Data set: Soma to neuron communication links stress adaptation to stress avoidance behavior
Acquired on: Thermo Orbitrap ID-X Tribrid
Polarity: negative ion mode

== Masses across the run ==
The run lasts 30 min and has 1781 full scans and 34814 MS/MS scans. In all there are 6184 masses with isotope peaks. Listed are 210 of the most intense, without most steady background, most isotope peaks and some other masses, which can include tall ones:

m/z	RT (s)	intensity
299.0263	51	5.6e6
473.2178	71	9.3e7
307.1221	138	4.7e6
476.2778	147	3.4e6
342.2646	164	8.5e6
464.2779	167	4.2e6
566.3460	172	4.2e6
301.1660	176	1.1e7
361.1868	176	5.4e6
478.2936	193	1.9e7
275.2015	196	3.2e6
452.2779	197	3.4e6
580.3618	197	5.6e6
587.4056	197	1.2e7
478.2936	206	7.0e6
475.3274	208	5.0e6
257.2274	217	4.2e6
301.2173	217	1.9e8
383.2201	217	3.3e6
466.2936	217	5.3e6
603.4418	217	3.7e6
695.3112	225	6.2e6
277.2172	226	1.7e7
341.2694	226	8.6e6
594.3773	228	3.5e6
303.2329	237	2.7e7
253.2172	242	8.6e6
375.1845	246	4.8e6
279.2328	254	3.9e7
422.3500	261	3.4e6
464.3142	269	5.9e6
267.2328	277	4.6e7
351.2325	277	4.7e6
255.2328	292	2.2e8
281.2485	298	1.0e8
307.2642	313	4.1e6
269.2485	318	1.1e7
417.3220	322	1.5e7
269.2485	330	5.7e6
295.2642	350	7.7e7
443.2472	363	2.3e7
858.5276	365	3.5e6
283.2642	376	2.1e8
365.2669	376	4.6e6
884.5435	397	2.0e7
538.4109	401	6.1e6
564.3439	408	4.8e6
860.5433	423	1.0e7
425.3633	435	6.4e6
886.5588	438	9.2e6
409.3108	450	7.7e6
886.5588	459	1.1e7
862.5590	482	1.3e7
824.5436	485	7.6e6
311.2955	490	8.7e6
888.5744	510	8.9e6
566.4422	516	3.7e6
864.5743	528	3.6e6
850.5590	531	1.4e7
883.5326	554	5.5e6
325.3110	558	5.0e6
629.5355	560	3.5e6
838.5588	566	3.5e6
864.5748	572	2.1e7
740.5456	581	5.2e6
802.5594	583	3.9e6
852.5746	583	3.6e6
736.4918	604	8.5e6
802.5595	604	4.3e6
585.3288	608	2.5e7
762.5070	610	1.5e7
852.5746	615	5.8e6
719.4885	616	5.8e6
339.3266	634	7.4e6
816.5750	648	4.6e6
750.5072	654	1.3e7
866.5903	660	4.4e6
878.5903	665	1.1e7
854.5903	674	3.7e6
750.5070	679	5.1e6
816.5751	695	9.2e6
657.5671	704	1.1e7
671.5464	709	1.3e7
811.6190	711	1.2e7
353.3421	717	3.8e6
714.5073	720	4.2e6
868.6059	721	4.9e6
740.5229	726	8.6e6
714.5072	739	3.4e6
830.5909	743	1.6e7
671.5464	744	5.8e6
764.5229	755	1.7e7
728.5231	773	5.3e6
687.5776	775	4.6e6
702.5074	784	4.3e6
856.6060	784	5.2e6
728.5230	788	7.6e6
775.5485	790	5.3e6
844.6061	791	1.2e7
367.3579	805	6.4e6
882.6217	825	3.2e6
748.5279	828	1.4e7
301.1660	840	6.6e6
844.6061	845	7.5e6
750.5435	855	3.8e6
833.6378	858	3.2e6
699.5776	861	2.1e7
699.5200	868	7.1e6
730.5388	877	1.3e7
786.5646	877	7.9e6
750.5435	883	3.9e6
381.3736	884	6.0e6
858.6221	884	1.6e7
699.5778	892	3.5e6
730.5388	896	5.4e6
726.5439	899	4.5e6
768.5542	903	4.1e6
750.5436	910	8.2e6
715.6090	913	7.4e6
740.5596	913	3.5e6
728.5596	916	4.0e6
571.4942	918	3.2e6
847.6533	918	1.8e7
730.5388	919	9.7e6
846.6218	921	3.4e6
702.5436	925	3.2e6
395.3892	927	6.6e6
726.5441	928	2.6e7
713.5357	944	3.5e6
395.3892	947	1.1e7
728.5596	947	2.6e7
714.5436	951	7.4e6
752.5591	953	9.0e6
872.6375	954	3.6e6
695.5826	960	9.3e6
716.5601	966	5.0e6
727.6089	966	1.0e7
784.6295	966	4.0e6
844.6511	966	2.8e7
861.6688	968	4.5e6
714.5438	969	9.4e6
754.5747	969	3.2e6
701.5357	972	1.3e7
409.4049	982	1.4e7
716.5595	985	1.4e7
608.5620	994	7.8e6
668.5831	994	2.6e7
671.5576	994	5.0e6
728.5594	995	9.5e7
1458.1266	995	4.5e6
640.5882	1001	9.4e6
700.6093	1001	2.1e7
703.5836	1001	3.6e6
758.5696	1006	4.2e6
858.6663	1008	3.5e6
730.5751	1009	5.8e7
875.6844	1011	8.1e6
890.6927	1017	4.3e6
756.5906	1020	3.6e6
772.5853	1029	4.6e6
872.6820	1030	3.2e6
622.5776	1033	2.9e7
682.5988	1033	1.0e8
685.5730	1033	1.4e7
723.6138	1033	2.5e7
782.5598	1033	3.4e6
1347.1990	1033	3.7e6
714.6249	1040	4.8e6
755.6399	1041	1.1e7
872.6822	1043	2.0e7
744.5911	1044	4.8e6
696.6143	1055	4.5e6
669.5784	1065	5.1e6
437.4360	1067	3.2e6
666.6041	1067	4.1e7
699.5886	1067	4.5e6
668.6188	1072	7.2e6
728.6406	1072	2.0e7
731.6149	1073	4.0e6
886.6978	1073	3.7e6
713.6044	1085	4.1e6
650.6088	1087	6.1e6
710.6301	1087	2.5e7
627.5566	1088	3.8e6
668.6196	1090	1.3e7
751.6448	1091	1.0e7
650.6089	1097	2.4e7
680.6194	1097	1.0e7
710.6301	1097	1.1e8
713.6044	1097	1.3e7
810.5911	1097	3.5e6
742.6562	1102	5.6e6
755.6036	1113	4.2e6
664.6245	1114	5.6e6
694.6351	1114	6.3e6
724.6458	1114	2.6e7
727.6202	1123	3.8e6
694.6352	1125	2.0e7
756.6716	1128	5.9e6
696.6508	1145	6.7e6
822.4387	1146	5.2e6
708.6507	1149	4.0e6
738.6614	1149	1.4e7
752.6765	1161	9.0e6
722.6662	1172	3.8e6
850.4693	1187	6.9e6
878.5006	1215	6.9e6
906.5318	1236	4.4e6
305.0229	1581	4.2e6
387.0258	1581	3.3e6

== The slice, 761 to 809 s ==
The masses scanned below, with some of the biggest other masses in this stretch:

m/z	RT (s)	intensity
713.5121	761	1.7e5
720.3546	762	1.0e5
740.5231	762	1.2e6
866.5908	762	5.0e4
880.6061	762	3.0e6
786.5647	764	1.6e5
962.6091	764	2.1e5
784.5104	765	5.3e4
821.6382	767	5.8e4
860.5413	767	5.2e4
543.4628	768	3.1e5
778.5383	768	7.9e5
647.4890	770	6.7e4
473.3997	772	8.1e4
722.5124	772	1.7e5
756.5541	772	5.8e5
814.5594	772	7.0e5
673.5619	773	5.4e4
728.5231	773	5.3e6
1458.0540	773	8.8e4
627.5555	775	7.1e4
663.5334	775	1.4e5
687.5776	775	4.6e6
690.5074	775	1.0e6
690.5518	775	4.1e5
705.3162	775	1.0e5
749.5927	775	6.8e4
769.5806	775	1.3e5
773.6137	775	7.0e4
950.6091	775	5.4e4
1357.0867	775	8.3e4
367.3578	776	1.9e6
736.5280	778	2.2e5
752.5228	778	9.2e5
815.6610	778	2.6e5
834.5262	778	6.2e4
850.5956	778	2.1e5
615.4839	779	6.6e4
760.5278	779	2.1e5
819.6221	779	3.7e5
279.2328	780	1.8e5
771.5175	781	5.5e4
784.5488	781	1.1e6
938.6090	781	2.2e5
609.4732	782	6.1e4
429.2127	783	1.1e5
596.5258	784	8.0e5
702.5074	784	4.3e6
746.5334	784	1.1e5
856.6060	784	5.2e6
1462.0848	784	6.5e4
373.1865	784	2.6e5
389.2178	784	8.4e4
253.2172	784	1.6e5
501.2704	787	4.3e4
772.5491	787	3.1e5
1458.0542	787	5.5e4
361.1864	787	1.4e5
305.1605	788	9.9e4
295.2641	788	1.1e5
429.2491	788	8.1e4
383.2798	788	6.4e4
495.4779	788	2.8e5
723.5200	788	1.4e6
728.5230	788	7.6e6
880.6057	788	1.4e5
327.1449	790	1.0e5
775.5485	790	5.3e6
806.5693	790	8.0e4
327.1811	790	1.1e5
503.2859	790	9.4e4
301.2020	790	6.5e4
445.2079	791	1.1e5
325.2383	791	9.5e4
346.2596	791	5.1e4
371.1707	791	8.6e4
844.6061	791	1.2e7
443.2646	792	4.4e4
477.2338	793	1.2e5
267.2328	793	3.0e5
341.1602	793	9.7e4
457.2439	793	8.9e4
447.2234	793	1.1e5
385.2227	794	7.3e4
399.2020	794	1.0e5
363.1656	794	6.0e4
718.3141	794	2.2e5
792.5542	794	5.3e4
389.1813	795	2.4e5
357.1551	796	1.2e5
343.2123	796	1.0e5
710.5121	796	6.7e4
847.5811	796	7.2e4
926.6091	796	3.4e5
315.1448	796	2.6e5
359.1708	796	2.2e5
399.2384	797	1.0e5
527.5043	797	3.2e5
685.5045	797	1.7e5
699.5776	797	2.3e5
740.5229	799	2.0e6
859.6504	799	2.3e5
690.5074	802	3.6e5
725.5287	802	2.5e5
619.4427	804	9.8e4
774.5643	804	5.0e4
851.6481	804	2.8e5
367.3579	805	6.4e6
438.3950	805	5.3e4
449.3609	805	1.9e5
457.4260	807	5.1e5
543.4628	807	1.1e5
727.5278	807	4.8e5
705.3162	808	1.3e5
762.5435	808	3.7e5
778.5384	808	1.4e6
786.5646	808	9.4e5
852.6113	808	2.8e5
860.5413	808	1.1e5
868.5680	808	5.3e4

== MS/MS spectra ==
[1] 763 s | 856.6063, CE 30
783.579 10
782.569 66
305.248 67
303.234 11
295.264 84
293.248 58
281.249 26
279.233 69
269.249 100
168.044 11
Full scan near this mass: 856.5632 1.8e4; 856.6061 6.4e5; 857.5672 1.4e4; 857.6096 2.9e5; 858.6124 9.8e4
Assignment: PC 37:3, C45H84NO8P, [M+CH3COO]-; phosphatidylcholine by its class-specific fragments.
Peak assignments: 168.044 C4H11NO4P- | 269.249 C17H33O2- | 279.233 C18H31O2- | 281.249 C18H33O2- | 293.248 C19H33O2- | 295.264 C19H35O2- | 303.234 C20H31O2- | 305.248 C20H33O2- | 782.569 C44H81NO8P-

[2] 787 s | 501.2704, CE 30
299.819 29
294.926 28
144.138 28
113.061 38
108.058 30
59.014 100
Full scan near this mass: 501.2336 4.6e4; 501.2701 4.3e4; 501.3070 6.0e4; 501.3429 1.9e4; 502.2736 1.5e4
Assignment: Tentative composition C25H41O10-. Another ion of the same compound would help confirm this. Confidence 0.59. The spectrum may be mixed.
Peak assignments: 59.014 C2H3O2- | 108.058 C7H8O-• | 113.061 C6H9O2-

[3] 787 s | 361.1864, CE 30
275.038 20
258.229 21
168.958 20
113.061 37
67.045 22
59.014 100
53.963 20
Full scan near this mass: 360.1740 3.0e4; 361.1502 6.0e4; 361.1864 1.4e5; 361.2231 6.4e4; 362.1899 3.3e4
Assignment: Tentative composition C17H29O8-. Confidence 0.76.
Peak assignments: 59.014 C2H3O2- | 113.061 C6H9O2-

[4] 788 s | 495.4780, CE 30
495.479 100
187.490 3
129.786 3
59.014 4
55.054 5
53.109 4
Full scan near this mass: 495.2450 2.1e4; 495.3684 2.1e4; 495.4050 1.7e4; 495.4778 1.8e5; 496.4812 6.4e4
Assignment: Tentative composition C32H63O3-. A better scan would help confirm this.

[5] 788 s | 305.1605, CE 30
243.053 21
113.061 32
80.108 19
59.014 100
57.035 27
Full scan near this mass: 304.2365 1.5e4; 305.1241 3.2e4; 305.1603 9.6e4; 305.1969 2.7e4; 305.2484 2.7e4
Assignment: Tentative composition C14H25O7-. Confidence 0.85.
Peak assignments: 57.035 C3H5O- | 59.014 C2H3O2- | 113.061 C6H9O2-

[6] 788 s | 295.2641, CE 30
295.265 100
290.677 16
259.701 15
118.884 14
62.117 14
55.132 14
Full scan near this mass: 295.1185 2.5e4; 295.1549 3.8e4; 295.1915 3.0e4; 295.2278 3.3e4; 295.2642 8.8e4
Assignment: Tentative composition C19H35O2-. A better scan would help confirm this. The spectrum may be mixed.

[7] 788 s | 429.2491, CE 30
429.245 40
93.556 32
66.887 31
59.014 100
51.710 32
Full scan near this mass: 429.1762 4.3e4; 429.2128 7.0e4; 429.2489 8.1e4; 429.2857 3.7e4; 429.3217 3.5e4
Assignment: Tentative composition C22H37O8-. A better scan would help confirm this. Confidence 0.85. The spectrum may be mixed.
Peak assignments: 59.014 C2H3O2- | 429.245 C22H37O8- precursor

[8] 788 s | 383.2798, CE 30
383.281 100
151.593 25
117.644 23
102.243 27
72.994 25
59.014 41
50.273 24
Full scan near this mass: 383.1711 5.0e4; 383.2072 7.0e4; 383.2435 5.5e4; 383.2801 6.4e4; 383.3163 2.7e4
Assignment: Tentative composition C22H39O5-. A better scan would help confirm this. The spectrum may be mixed.

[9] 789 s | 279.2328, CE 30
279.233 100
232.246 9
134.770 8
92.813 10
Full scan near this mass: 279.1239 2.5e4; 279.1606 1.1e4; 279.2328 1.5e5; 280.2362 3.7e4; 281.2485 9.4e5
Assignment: Tentative composition C18H31O2-. A better scan would help confirm this.

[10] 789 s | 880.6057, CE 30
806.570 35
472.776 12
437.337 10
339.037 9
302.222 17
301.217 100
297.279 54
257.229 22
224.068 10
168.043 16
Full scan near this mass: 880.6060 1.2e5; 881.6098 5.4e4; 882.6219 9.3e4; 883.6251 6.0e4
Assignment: Lipid: PC 19:0_20:5 (C47H84NO8P, [M+CH3COO]-).
Peak assignments: 168.043 C4H11NO4P- | 224.068 C7H15NO5P- | 297.279 C19H37O2- | 301.217 C20H29O2- | 806.570 C46H81NO8P-

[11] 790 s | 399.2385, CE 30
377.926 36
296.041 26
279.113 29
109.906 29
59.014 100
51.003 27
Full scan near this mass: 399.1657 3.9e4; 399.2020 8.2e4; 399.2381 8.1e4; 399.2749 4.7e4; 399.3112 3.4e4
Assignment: Tentative composition C21H35O7-. Some main peaks are unassigned, so the spectrum may be mixed. The spectrum may be mixed.

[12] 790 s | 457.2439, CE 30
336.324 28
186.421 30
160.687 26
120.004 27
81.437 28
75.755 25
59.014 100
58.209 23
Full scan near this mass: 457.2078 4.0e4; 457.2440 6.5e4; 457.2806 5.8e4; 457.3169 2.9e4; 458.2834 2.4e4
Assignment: Tentative composition C23H37O9-. A better scan would help confirm this. Some main peaks are unassigned, so the spectrum may be mixed. The spectrum may be mixed.

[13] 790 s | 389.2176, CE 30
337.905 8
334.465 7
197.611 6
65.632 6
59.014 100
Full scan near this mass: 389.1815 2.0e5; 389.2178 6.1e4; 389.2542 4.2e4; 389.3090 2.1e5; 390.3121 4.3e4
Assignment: The ion is C19H33O8-. A better scan would help confirm this. Confidence 0.96. The spectrum may be mixed.
Peak assignments: 59.014 C2H3O2-

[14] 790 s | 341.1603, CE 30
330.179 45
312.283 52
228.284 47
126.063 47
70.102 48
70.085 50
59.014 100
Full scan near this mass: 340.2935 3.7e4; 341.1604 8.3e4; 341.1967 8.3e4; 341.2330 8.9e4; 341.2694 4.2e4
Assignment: The ion is C17H25O7-. A better scan would help confirm this. The spectrum may be mixed.

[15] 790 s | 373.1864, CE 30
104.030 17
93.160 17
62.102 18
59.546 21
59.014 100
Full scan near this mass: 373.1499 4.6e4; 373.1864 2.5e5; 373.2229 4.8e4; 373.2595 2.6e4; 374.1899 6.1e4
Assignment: The ion is C18H29O8-. A better scan would help confirm this. Confidence 0.95.
Peak assignments: 59.014 C2H3O2-

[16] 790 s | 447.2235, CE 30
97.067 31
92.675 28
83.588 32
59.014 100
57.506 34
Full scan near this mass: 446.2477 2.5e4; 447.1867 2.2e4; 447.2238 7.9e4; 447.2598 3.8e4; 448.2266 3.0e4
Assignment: Tentative composition C21H35O10-. A better scan would help confirm this. Confidence 0.88. The spectrum may be mixed.
Peak assignments: 59.014 C2H3O2- | 97.067 C6H9O-

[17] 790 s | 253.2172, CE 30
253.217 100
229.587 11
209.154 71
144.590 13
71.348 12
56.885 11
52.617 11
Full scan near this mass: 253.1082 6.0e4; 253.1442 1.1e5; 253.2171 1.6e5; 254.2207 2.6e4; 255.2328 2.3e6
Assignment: Likely formula C16H30O2 ([M-H]-, ion C16H29O2-). A better scan would help confirm this. Confidence 0.74. The spectrum may be mixed.
Peak assignments: 209.154 C13H21O2- | 253.217 C16H29O2- precursor

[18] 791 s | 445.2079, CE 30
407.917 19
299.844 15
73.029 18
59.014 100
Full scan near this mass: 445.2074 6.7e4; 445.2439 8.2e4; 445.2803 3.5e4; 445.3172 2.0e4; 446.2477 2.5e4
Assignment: The ion is C21H33O10-. A better scan would help confirm this. Confidence 0.90. The spectrum may be mixed.
Peak assignments: 59.014 C2H3O2- | 73.029 C3H5O2-

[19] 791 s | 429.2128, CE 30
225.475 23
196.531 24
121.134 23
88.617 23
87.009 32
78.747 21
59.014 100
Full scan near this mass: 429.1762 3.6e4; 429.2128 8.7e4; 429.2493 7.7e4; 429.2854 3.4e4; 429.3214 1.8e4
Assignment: Tentative composition C21H33O9-. A better scan would help confirm this. Confidence 0.71. The spectrum may be mixed.
Peak assignments: 59.014 C2H3O2- | 87.009 C3H3O3-

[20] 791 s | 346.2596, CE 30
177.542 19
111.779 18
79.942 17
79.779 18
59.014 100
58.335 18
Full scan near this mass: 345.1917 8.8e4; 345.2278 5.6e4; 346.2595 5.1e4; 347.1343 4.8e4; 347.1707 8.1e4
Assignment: The ion is C18H36NO5-. A better scan would help confirm this. Confidence 0.95.
Peak assignments: 59.014 C2H3O2-

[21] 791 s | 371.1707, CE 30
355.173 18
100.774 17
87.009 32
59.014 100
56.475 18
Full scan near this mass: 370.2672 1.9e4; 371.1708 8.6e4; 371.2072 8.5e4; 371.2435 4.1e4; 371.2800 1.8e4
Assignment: The ion is C18H27O8-. Confidence 0.98. The spectrum may be mixed.
Peak assignments: 59.014 C2H3O2- | 87.009 C3H3O3-

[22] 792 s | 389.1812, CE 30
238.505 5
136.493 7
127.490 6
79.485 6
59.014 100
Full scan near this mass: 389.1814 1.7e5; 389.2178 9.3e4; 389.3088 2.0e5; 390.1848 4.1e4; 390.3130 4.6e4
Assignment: The ion is C18H29O9-. A better scan would help confirm this. Confidence 0.97. The spectrum may be mixed.
Peak assignments: 59.014 C2H3O2-

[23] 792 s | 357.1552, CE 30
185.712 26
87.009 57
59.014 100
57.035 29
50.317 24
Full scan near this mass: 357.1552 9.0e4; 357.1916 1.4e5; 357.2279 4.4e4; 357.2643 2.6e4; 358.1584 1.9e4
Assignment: Tentative composition C17H25O8-. Confidence 0.62. The spectrum may be mixed.
Peak assignments: 57.035 C3H5O- | 59.014 C2H3O2- | 87.009 C3H3O3-

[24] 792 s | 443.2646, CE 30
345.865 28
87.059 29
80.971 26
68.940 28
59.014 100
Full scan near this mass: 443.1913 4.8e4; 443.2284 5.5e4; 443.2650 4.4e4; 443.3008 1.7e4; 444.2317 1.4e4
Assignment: Tentative composition C23H39O8-. Some main peaks are unassigned, so the spectrum may be mixed. The spectrum may be mixed.

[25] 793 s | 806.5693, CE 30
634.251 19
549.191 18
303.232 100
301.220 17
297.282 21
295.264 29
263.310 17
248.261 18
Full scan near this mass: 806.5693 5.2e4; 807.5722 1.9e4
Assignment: Tentative composition C46H81NO8P-.

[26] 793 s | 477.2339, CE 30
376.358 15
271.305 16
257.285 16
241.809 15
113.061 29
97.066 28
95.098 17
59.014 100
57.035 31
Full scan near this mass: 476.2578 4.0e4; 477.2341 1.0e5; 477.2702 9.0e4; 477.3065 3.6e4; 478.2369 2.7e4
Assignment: Tentative composition C22H37O11-. Confidence 0.68. The spectrum may be mixed.
Peak assignments: 57.035 C3H5O- | 59.014 C2H3O2- | 97.066 C6H9O- | 113.061 C6H9O2-

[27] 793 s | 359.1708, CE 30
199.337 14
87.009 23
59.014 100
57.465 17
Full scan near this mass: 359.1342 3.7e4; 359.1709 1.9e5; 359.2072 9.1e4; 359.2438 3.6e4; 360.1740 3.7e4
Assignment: The ion is C17H27O8-. Confidence 0.97.
Peak assignments: 59.014 C2H3O2- | 87.009 C3H3O3-

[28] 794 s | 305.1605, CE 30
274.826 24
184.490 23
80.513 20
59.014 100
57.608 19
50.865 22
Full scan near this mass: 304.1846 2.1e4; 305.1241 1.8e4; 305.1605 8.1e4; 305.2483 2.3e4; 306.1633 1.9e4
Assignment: The ion is C14H25O7-. A better scan would help confirm this.

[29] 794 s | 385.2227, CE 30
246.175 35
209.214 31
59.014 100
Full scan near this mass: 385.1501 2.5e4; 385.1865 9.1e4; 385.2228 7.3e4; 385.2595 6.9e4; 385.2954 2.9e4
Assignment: Tentative composition C20H33O7-. Confidence 0.72. The spectrum may be mixed.
Peak assignments: 59.014 C2H3O2-

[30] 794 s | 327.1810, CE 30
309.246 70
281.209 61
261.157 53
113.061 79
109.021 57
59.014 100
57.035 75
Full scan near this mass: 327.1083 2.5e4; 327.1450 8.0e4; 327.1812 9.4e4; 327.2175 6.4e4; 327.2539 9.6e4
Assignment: Tentative composition C17H27O6-. Confidence 0.70. The spectrum may be mixed.
Peak assignments: 57.035 C3H5O- | 59.014 C2H3O2- | 113.061 C6H9O2-

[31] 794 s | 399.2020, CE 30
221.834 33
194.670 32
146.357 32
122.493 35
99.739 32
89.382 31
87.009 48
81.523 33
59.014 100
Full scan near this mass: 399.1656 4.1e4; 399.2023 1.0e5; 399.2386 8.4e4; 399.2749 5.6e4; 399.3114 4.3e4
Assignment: The ion is C20H31O8-. Some main peaks are unassigned, so the spectrum may be mixed. The spectrum may be mixed.

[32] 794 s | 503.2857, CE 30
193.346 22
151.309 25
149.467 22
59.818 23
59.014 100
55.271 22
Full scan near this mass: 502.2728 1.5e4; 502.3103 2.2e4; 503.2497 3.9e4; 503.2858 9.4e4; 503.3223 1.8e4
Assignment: The ion is C25H43O10-. Another ion of the same compound would help confirm this. Some main peaks are unassigned, so the spectrum may be mixed.

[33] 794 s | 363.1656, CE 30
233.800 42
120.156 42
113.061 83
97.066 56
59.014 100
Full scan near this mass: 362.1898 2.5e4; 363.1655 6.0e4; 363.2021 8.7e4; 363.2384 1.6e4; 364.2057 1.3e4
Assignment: The ion is C16H27O9-. Confidence 0.93.
Peak assignments: 59.014 C2H3O2- | 97.066 C6H9O- | 113.061 C6H9O2-

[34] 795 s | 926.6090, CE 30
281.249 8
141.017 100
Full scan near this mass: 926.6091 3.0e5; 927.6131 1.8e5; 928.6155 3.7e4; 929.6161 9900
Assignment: Tentative composition C50H89NO12P-. Another ion of the same compound would help confirm this. Some main peaks are unassigned, so the spectrum may be mixed.

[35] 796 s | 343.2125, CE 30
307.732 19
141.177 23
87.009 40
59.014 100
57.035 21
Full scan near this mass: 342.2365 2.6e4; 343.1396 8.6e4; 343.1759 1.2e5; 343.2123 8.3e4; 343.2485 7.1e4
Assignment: Tentative composition C18H31O6-. Confidence 0.83. The spectrum may be mixed.
Peak assignments: 57.035 C3H5O- | 59.014 C2H3O2- | 87.009 C3H3O3-

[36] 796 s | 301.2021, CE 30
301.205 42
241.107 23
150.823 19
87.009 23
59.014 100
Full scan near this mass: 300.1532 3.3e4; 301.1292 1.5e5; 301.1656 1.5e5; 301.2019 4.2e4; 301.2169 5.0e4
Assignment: The ion is C16H29O5-. A better scan would help confirm this. Confidence 0.95. The spectrum may be mixed.
Peak assignments: 59.014 C2H3O2- | 87.009 C3H3O3- | 301.205 C16H29O5- precursor

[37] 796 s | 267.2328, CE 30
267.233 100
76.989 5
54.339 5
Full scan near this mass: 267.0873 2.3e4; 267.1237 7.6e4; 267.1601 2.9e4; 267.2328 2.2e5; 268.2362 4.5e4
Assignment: Tentative composition C17H31O2-. A better scan would help confirm this.

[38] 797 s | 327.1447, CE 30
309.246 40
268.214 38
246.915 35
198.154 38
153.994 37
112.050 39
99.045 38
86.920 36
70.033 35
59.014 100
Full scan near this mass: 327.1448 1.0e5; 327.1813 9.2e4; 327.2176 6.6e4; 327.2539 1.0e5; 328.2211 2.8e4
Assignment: Tentative composition C16H23O7-. A better scan would help confirm this. The spectrum may be mixed.

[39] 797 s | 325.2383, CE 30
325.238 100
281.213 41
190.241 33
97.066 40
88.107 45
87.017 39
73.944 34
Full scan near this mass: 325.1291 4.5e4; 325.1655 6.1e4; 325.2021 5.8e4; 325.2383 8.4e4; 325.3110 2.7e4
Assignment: Tentative composition C19H33O4-. A better scan would help confirm this. The spectrum may be mixed.

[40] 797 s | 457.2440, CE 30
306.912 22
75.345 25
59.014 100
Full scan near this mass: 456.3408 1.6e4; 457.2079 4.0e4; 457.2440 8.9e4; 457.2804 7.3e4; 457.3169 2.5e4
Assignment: Tentative composition C23H37O9-. A better scan would help confirm this. Confidence 0.78. The spectrum may be mixed.
Peak assignments: 59.014 C2H3O2-

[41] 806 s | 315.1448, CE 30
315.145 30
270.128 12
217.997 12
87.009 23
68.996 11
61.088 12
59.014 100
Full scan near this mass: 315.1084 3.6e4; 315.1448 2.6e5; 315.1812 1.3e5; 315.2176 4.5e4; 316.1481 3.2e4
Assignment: The ion is C15H23O7-. A better scan would help confirm this. Confidence 0.93.
Peak assignments: 59.014 C2H3O2- | 87.009 C3H3O3- | 315.145 C15H23O7- precursor

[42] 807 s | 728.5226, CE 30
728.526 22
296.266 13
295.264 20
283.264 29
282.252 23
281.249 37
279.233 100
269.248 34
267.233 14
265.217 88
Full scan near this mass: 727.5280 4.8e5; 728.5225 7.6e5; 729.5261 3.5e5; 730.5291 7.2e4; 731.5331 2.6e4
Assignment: Level 3: PE 35:2 | C40H76NO8P | [M-H]-.
Peak assignments: 265.217 C17H29O2- | 267.233 C17H31O2- | 269.248 C17H33O2- | 279.233 C18H31O2- | 281.249 C18H33O2- | 283.264 C18H35O2- | 295.264 C19H35O2- | 728.526 C40H75NO8P- precursor

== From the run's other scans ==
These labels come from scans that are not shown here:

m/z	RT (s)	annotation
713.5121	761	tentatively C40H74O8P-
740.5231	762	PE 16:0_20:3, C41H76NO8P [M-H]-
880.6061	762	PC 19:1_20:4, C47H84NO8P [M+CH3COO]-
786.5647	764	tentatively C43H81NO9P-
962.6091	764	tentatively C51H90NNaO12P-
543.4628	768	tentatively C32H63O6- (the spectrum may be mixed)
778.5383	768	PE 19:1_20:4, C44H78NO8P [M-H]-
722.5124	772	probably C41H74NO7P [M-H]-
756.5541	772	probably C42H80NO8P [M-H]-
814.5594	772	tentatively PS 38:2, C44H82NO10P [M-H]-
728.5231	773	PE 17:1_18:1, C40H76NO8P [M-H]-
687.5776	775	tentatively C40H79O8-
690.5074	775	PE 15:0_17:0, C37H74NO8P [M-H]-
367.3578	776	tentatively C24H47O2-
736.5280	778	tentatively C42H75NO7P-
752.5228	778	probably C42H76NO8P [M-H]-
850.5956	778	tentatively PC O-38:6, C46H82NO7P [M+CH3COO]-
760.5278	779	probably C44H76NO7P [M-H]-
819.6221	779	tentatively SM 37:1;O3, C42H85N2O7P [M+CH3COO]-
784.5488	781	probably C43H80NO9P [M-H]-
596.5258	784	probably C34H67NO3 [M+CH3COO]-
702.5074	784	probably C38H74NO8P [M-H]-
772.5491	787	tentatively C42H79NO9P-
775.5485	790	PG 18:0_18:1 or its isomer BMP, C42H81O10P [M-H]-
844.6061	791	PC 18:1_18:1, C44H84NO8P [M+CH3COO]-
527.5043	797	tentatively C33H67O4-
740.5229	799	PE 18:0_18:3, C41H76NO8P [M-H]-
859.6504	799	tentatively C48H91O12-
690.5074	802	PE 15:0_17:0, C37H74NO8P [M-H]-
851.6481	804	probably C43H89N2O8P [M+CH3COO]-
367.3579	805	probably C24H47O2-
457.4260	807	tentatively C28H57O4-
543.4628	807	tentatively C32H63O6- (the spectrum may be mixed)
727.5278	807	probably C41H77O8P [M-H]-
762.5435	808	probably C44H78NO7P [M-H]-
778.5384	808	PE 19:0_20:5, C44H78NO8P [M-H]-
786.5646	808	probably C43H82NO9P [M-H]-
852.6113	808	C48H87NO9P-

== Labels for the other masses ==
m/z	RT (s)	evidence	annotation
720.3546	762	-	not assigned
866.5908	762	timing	probably [M+HCOO]- of the molecule that gives 880.6061 (PC 19:1_20:4)
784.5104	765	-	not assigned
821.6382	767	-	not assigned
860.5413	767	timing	probably [M-H+CH3COONa]- of the molecule that gives 778.5383 (PE 19:1_20:4)
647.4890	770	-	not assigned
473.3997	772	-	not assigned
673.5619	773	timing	probably [M+HCOO]- of the molecule that gives 687.5776 (tentatively C38H76O6)
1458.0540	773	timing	probably [2M-H]- of the molecule that gives 728.5231 (PE 17:1_18:1)
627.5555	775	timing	probably [M-H]- of the molecule that gives 687.5776 (tentatively C38H76O6)
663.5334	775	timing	probably [M+Cl]- of the molecule that gives 687.5776 (tentatively C38H76O6)
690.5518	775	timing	probably [M+NO3]- of the molecule that gives 687.5776 (tentatively C38H76O6)
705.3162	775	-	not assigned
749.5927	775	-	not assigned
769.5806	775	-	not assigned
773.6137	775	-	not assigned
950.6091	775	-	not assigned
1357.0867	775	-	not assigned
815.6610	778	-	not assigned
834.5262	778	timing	probably [M-H+CH3COONa]- of the molecule that gives 752.5228 (C42H76NO8P)
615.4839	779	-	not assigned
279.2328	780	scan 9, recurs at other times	tentatively C18H31O2- (perhaps background, or a peak's tail)
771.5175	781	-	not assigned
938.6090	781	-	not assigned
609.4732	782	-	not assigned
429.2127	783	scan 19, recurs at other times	tentatively C21H33O9- (the spectrum may be mixed) (perhaps background, or a peak's tail)
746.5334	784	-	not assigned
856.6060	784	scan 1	PC 37:3, C45H84NO8P [M+CH3COO]-
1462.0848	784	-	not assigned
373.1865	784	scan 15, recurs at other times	probably C18H29O8- (perhaps background, or a peak's tail)
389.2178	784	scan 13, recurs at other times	probably C19H33O8- (the spectrum may be mixed) (perhaps background, or a peak's tail)
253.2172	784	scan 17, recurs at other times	probably C16H30O2 [M-H]- (the spectrum may be mixed) (perhaps background, or a peak's tail)
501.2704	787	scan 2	tentatively C25H41O10- (the spectrum may be mixed)
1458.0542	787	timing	probably [2M-H]- of the molecule that gives 728.5230 (PE 35:2)
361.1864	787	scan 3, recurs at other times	tentatively C17H29O8- (perhaps background, or a peak's tail)
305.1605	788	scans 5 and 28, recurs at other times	tentatively C14H25O7- (perhaps background, or a peak's tail)
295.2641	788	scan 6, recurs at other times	tentatively C19H35O2- (the spectrum may be mixed) (perhaps background, or a peak's tail)
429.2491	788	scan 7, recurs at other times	tentatively C22H37O8- (the spectrum may be mixed) (perhaps background, or a peak's tail)
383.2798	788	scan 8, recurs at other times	tentatively C22H39O5- (the spectrum may be mixed) (perhaps background, or a peak's tail)
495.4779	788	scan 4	tentatively C32H63O3-
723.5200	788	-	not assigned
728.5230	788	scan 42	PE 35:2, C40H76NO8P [M-H]-
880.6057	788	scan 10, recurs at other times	PC 19:0_20:5, C47H84NO8P [M+CH3COO]- (perhaps background, or a peak's tail)
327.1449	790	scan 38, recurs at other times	tentatively C16H23O7- (the spectrum may be mixed) (perhaps background, or a peak's tail)
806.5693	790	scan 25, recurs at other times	tentatively C46H81NO8P- (perhaps background, or a peak's tail)
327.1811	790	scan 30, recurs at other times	tentatively C17H27O6- (the spectrum may be mixed) (perhaps background, or a peak's tail)
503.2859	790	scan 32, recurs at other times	probably C25H43O10- (the spectrum may be mixed) (perhaps background, or a peak's tail)
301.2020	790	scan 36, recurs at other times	probably C16H29O5- (the spectrum may be mixed) (perhaps background, or a peak's tail)
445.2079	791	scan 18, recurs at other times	probably C21H33O10- (the spectrum may be mixed) (perhaps background, or a peak's tail)
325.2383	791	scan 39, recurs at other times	tentatively C19H33O4- (the spectrum may be mixed) (perhaps background, or a peak's tail)
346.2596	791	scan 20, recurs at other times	probably C18H36NO5- (perhaps background, or a peak's tail)
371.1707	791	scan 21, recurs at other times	C18H27O8- (the spectrum may be mixed) (perhaps background, or a peak's tail)
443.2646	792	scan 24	tentatively C23H39O8- (the spectrum may be mixed)
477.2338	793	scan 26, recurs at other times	tentatively C22H37O11- (the spectrum may be mixed) (perhaps background, or a peak's tail)
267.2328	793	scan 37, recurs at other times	tentatively C17H31O2- (perhaps background, or a peak's tail)
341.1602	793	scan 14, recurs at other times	probably C17H25O7- (the spectrum may be mixed) (perhaps background, or a peak's tail)
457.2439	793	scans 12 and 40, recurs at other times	tentatively C23H37O9- (the spectrum may be mixed) (perhaps background, or a peak's tail)
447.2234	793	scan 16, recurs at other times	tentatively C21H35O10- (the spectrum may be mixed) (perhaps background, or a peak's tail)
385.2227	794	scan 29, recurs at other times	tentatively C20H33O7- (the spectrum may be mixed) (perhaps background, or a peak's tail)
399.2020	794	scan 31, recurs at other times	probably C20H31O8- (the spectrum may be mixed) (perhaps background, or a peak's tail)
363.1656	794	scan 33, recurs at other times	C16H27O9- (perhaps background, or a peak's tail)
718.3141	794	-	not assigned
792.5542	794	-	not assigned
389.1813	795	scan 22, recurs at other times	probably C18H29O9- (the spectrum may be mixed) (perhaps background, or a peak's tail)
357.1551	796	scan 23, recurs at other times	tentatively C17H25O8- (the spectrum may be mixed) (perhaps background, or a peak's tail)
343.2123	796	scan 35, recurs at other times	tentatively C18H31O6- (the spectrum may be mixed) (perhaps background, or a peak's tail)
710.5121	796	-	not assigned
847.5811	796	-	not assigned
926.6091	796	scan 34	tentatively C50H89NO12P- (the spectrum may be mixed)
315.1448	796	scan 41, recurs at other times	probably C15H23O7- (perhaps background, or a peak's tail)
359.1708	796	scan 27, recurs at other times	C17H27O8- (perhaps background, or a peak's tail)
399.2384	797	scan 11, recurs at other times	tentatively C21H35O7- (the spectrum may be mixed) (perhaps background, or a peak's tail)
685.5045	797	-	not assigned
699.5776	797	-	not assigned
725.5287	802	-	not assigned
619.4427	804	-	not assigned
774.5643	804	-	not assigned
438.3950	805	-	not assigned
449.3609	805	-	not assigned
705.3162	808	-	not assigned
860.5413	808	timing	probably [M-H+CH3COONa]- of the molecule that gives 778.5384 (PE 19:0_20:5)
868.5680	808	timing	probably [M-H+CH3COONa]- of the molecule that gives 786.5646 (C43H82NO9P)

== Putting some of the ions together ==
- At 762 s, 2 masses probably come from one molecule, PC 19:1_20:4 (C47H84NO8P): 880.6061 [M+CH3COO]- and 866.5908 [M+HCOO]-.
- At 768 s, 2 masses probably come from one molecule, PE 19:1_20:4 (C44H78NO8P): 778.5383 [M-H]- and 860.5413 [M-H+CH3COONa]-.
- At 773 s, 2 masses probably come from one molecule, PE 17:1_18:1 (C40H76NO8P): 728.5231 [M-H]- and 1458.0540 [2M-H]-.
- At 775 s, 5 masses probably come from one molecule, C38H76O6: 687.5776 [M+CH3COO]-, 627.5555 [M-H]-, 673.5619 [M+HCOO]-, 663.5334 [M+Cl]- and 690.5518 [M+NO3]-.
- At 778 s, 2 masses probably come from one molecule, C42H76NO8P: 752.5228 [M-H]- and 834.5262 [M-H+CH3COONa]-.
- At 788 s, 2 masses probably come from one molecule, PE 35:2 (C40H76NO8P): 728.5230 [M-H]- and 1458.0542 [2M-H]-.
- At 808 s, 2 masses probably come from one molecule, PE 19:0_20:5 (C44H78NO8P): 778.5384 [M-H]- and 860.5413 [M-H+CH3COONa]-.
- At 808 s, 2 masses probably come from one molecule, C43H82NO9P: 786.5646 [M-H]- and 868.5680 [M-H+CH3COONa]-.